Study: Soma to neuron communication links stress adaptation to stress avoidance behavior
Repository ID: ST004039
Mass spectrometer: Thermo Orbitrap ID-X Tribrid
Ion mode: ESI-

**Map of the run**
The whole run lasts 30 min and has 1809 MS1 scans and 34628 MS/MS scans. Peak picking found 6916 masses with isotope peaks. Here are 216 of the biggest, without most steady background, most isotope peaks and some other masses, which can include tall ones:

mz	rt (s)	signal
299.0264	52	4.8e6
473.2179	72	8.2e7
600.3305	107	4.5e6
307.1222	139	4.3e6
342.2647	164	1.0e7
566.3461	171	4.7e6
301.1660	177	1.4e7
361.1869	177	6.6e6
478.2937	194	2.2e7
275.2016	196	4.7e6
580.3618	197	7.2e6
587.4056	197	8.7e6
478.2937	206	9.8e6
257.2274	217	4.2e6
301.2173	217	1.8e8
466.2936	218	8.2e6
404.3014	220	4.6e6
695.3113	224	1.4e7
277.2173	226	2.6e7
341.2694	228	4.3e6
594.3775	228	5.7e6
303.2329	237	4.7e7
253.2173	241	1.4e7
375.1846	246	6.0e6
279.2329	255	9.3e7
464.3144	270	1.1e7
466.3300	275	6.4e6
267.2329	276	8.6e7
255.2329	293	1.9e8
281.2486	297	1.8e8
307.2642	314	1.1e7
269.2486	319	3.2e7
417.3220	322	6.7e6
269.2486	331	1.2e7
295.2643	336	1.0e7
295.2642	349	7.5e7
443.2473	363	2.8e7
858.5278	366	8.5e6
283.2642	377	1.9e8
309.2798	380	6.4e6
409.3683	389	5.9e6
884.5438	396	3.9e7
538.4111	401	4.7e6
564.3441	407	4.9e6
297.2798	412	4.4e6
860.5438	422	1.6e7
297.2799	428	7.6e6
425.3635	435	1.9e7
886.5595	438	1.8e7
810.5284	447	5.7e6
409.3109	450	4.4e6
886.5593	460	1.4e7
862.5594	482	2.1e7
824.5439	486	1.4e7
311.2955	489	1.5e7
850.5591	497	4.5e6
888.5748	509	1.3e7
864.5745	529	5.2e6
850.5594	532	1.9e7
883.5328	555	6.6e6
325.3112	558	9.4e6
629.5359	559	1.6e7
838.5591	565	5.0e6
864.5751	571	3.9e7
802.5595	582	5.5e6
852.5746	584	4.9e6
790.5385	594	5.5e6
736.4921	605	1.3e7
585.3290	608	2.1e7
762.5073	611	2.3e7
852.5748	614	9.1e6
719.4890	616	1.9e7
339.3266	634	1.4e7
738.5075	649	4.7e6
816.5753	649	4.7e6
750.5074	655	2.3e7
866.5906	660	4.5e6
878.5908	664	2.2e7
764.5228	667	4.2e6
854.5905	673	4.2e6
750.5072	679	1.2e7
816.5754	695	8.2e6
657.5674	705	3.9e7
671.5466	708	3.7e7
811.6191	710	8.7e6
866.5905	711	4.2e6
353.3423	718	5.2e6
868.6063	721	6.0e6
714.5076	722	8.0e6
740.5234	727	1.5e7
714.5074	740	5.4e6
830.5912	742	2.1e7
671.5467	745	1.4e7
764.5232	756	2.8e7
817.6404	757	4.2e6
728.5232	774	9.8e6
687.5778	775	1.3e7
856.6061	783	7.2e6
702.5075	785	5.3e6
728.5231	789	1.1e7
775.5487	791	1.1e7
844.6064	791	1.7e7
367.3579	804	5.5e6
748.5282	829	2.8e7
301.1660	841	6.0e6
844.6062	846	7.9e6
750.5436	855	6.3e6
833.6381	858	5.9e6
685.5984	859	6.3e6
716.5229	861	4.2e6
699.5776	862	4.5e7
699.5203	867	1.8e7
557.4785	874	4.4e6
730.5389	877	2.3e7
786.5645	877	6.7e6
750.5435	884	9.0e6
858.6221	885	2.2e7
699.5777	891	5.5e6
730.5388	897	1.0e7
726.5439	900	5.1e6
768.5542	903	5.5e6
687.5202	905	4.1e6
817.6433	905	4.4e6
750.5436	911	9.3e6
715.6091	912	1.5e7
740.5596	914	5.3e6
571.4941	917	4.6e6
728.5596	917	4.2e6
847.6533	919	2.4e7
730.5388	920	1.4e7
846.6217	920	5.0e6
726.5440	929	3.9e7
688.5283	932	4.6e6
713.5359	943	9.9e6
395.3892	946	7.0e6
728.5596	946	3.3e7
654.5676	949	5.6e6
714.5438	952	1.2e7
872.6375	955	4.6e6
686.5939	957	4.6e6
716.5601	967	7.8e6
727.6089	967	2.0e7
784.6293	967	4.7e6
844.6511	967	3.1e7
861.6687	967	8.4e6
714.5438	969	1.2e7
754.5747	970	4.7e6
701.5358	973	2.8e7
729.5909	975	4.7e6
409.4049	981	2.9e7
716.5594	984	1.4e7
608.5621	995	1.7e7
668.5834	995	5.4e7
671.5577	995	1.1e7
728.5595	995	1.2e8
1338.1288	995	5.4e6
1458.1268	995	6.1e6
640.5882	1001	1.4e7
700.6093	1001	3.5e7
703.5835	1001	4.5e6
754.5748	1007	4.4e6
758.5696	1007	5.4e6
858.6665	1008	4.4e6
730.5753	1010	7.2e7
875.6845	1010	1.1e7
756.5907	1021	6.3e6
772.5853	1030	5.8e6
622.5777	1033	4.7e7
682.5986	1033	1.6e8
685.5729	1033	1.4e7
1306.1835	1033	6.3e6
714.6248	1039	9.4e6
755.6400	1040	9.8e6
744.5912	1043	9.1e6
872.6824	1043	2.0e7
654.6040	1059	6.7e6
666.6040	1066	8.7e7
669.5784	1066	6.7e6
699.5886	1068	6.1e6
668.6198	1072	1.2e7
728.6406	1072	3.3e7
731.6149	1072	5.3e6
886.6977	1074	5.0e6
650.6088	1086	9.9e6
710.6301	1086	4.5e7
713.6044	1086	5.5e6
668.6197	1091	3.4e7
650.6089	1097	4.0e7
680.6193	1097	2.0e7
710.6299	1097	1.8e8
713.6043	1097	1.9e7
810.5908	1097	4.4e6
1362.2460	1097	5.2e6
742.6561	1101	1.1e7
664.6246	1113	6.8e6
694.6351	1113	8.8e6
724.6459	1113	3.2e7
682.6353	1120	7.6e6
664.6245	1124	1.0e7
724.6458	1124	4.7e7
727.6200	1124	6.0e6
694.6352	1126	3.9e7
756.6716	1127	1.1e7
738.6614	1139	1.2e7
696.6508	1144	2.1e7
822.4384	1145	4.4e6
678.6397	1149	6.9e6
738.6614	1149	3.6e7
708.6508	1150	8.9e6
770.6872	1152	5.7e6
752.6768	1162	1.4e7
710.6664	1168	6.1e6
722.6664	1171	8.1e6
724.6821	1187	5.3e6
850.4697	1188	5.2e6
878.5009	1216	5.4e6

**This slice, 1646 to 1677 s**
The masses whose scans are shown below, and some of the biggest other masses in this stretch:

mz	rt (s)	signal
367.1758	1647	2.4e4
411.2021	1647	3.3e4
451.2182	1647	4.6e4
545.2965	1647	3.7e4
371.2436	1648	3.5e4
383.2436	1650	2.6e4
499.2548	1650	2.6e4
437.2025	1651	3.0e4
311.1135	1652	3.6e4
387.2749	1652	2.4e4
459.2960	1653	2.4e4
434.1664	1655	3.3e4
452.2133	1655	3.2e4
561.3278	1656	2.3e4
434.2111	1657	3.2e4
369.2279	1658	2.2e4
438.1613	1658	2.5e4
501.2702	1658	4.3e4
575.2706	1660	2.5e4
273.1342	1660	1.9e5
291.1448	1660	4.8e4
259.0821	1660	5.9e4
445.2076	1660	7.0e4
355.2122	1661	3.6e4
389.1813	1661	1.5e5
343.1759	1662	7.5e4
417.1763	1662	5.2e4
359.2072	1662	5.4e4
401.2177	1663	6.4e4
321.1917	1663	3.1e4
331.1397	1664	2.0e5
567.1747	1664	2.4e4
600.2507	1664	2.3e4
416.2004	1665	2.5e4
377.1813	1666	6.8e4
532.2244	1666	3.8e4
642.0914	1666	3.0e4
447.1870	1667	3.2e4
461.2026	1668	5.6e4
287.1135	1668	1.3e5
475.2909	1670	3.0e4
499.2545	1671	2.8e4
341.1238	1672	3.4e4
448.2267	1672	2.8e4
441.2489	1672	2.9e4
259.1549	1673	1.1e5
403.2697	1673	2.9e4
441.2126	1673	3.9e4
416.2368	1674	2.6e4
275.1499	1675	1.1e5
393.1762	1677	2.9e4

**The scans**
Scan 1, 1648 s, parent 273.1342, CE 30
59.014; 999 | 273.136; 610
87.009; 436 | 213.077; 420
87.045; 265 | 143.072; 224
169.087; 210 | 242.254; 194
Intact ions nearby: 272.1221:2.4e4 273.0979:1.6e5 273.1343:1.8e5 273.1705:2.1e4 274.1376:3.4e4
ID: The ion is C13H21O6-. (p = 0.99)

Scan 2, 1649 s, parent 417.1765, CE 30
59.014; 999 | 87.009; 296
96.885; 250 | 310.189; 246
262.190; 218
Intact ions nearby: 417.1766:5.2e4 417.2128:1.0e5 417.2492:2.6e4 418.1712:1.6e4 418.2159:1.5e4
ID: Ion formula probably C19H29O10-. This scan alone may not settle the call. (p = 0.83) The spectrum may be mixed.

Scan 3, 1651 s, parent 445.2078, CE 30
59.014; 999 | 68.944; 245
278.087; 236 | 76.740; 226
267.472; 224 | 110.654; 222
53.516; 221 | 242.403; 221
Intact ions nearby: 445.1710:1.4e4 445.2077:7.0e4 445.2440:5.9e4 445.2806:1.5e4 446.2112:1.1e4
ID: Ion formula probably C21H33O10-. This scan alone may not settle the call. Some main peaks are unassigned, so the spectrum may be mixed. The spectrum may be mixed.

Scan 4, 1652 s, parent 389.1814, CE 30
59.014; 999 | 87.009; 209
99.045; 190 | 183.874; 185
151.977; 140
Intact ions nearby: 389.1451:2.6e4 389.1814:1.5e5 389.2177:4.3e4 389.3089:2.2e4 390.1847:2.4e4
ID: Fragments: 99.045 C5H7O2-, 87.009 C3H3O3-, 59.014 C2H3O2-. The ion is C18H29O9-. (p = 0.91)

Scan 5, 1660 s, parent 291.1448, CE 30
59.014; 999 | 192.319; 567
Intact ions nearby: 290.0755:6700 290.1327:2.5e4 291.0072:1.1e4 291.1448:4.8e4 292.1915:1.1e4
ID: Ion formula probably C13H23O7-. This scan alone may not settle the call. (p = 0.83).
Candidates for C12H22O5 [M+HCOO]-, with the chance of each: Lentzeoside F, CCC=CCCOC1OC(C)C(O)C(O)C1O (0.19) | something else (0.81)

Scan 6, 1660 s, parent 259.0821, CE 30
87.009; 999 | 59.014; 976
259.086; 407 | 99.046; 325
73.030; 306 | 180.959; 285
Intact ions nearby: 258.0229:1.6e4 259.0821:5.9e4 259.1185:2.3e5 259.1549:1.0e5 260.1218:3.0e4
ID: The ion is C11H15O7-. (p = 0.99)

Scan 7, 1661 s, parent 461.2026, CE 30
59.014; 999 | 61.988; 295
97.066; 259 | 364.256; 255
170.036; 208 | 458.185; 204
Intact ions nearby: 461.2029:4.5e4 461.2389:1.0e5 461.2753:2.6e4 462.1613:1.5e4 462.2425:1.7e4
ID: The ion is C21H33O11-. This scan alone may not settle the call. (p = 0.97) The spectrum may be mixed.

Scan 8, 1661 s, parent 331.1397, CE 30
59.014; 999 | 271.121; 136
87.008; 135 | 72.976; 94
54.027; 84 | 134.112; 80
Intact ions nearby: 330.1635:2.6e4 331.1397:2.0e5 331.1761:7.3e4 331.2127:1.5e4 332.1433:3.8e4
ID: The ion is C15H23O8-. (p = 0.99)

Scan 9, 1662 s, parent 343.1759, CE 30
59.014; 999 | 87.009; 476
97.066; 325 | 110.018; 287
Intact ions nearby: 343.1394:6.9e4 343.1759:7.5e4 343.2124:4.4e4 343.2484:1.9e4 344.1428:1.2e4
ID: Peaks explained: 87.009 C3H3O3-, 59.014 C2H3O2-. The ion is C17H27O7-. (p = 0.92)

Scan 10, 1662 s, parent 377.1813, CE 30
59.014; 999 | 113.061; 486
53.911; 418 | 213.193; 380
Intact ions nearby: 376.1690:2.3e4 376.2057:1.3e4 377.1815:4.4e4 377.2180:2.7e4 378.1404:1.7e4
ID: Fragment formulas: 113.061 C6H9O2-, 59.014 C2H3O2-. The ion is C17H29O9-. (p = 0.92)

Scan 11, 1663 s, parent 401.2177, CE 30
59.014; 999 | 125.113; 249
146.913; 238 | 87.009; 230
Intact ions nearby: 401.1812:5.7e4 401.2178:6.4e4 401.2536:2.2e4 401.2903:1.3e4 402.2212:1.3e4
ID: The ion is C20H33O8-. (p = 1.00)

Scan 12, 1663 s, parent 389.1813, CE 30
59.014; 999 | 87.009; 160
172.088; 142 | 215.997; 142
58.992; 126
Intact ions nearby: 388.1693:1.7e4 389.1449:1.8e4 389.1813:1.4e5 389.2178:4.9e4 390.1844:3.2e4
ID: Fragment formulas: 87.009 C3H3O3-, 59.014 C2H3O2-. The ion is C18H29O9-. (p = 0.91)

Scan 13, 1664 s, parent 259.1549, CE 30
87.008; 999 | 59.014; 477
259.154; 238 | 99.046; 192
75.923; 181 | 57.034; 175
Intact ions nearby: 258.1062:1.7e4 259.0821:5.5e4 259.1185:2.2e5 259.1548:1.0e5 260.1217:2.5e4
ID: The ion is C13H23O5-. (p = 0.98)

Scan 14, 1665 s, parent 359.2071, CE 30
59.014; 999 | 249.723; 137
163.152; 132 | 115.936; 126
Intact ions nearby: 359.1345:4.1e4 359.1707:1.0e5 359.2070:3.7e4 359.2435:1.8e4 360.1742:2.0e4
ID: The ion is C18H31O7-. (p = 0.93)

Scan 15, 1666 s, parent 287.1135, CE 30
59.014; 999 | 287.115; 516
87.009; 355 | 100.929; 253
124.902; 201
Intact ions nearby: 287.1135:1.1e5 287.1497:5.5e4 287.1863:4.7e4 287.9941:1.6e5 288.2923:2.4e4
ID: The ion is C13H19O7-. (p = 0.90)

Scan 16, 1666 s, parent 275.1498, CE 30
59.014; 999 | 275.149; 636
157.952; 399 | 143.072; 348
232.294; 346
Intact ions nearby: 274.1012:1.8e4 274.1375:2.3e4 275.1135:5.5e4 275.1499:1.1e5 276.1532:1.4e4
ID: Assigned product ions: 143.072 C7H11O3-, 59.014 C2H3O2-. The ion is C13H23O6-. (p = 0.93)

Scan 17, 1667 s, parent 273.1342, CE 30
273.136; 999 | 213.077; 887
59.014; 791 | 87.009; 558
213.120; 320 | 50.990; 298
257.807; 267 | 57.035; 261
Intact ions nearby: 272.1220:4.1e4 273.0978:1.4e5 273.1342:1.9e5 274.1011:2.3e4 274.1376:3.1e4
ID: The ion is C13H21O6-. (p = 0.99)

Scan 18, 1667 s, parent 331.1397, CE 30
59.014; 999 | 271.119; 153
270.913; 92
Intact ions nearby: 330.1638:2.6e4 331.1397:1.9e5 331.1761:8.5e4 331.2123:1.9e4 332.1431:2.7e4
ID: Assigned ions: 271.119 C13H19O6-, 59.014 C2H3O2-. The ion is C15H23O8-. (p = 0.99)

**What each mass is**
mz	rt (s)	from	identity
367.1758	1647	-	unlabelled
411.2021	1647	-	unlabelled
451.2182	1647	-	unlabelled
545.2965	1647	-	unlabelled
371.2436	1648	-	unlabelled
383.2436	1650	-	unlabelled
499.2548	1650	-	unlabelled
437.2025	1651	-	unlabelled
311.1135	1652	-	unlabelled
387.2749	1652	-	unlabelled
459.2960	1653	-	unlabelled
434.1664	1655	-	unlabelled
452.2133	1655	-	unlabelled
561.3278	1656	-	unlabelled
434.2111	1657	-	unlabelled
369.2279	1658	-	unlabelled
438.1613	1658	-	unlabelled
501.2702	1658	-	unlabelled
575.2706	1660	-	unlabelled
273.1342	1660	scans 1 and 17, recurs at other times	C13H21O6- (perhaps background, or a peak's tail)
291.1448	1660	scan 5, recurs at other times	tentatively C13H23O7- (perhaps background, or a peak's tail)
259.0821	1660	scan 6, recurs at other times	C11H15O7- (perhaps background, or a peak's tail)
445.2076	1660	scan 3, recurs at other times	tentatively C21H33O10- (the spectrum may be mixed) (perhaps background, or a peak's tail)
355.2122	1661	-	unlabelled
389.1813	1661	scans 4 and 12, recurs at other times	C18H29O9- (perhaps background, or a peak's tail)
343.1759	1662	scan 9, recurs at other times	C17H27O7- (perhaps background, or a peak's tail)
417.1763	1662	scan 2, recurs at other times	tentatively C19H29O10- (the spectrum may be mixed) (perhaps background, or a peak's tail)
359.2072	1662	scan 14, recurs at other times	C18H31O7- (perhaps background, or a peak's tail)
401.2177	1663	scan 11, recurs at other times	C20H33O8- (perhaps background, or a peak's tail)
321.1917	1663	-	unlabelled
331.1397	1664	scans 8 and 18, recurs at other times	C15H23O8- (perhaps background, or a peak's tail)
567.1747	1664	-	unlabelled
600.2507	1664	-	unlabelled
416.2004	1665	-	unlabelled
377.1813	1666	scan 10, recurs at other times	C17H29O9- (perhaps background, or a peak's tail)
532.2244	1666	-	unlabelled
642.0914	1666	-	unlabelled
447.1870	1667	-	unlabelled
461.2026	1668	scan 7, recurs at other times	probably C21H33O11- (the spectrum may be mixed) (perhaps background, or a peak's tail)
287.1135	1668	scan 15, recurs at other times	C13H19O7- (perhaps background, or a peak's tail)
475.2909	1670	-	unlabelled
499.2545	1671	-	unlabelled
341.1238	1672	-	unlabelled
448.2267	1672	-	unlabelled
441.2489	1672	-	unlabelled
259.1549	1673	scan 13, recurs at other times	C13H23O5- (perhaps background, or a peak's tail)
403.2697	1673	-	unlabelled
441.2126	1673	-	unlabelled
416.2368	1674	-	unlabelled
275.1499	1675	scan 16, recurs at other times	C13H23O6- (perhaps background, or a peak's tail)
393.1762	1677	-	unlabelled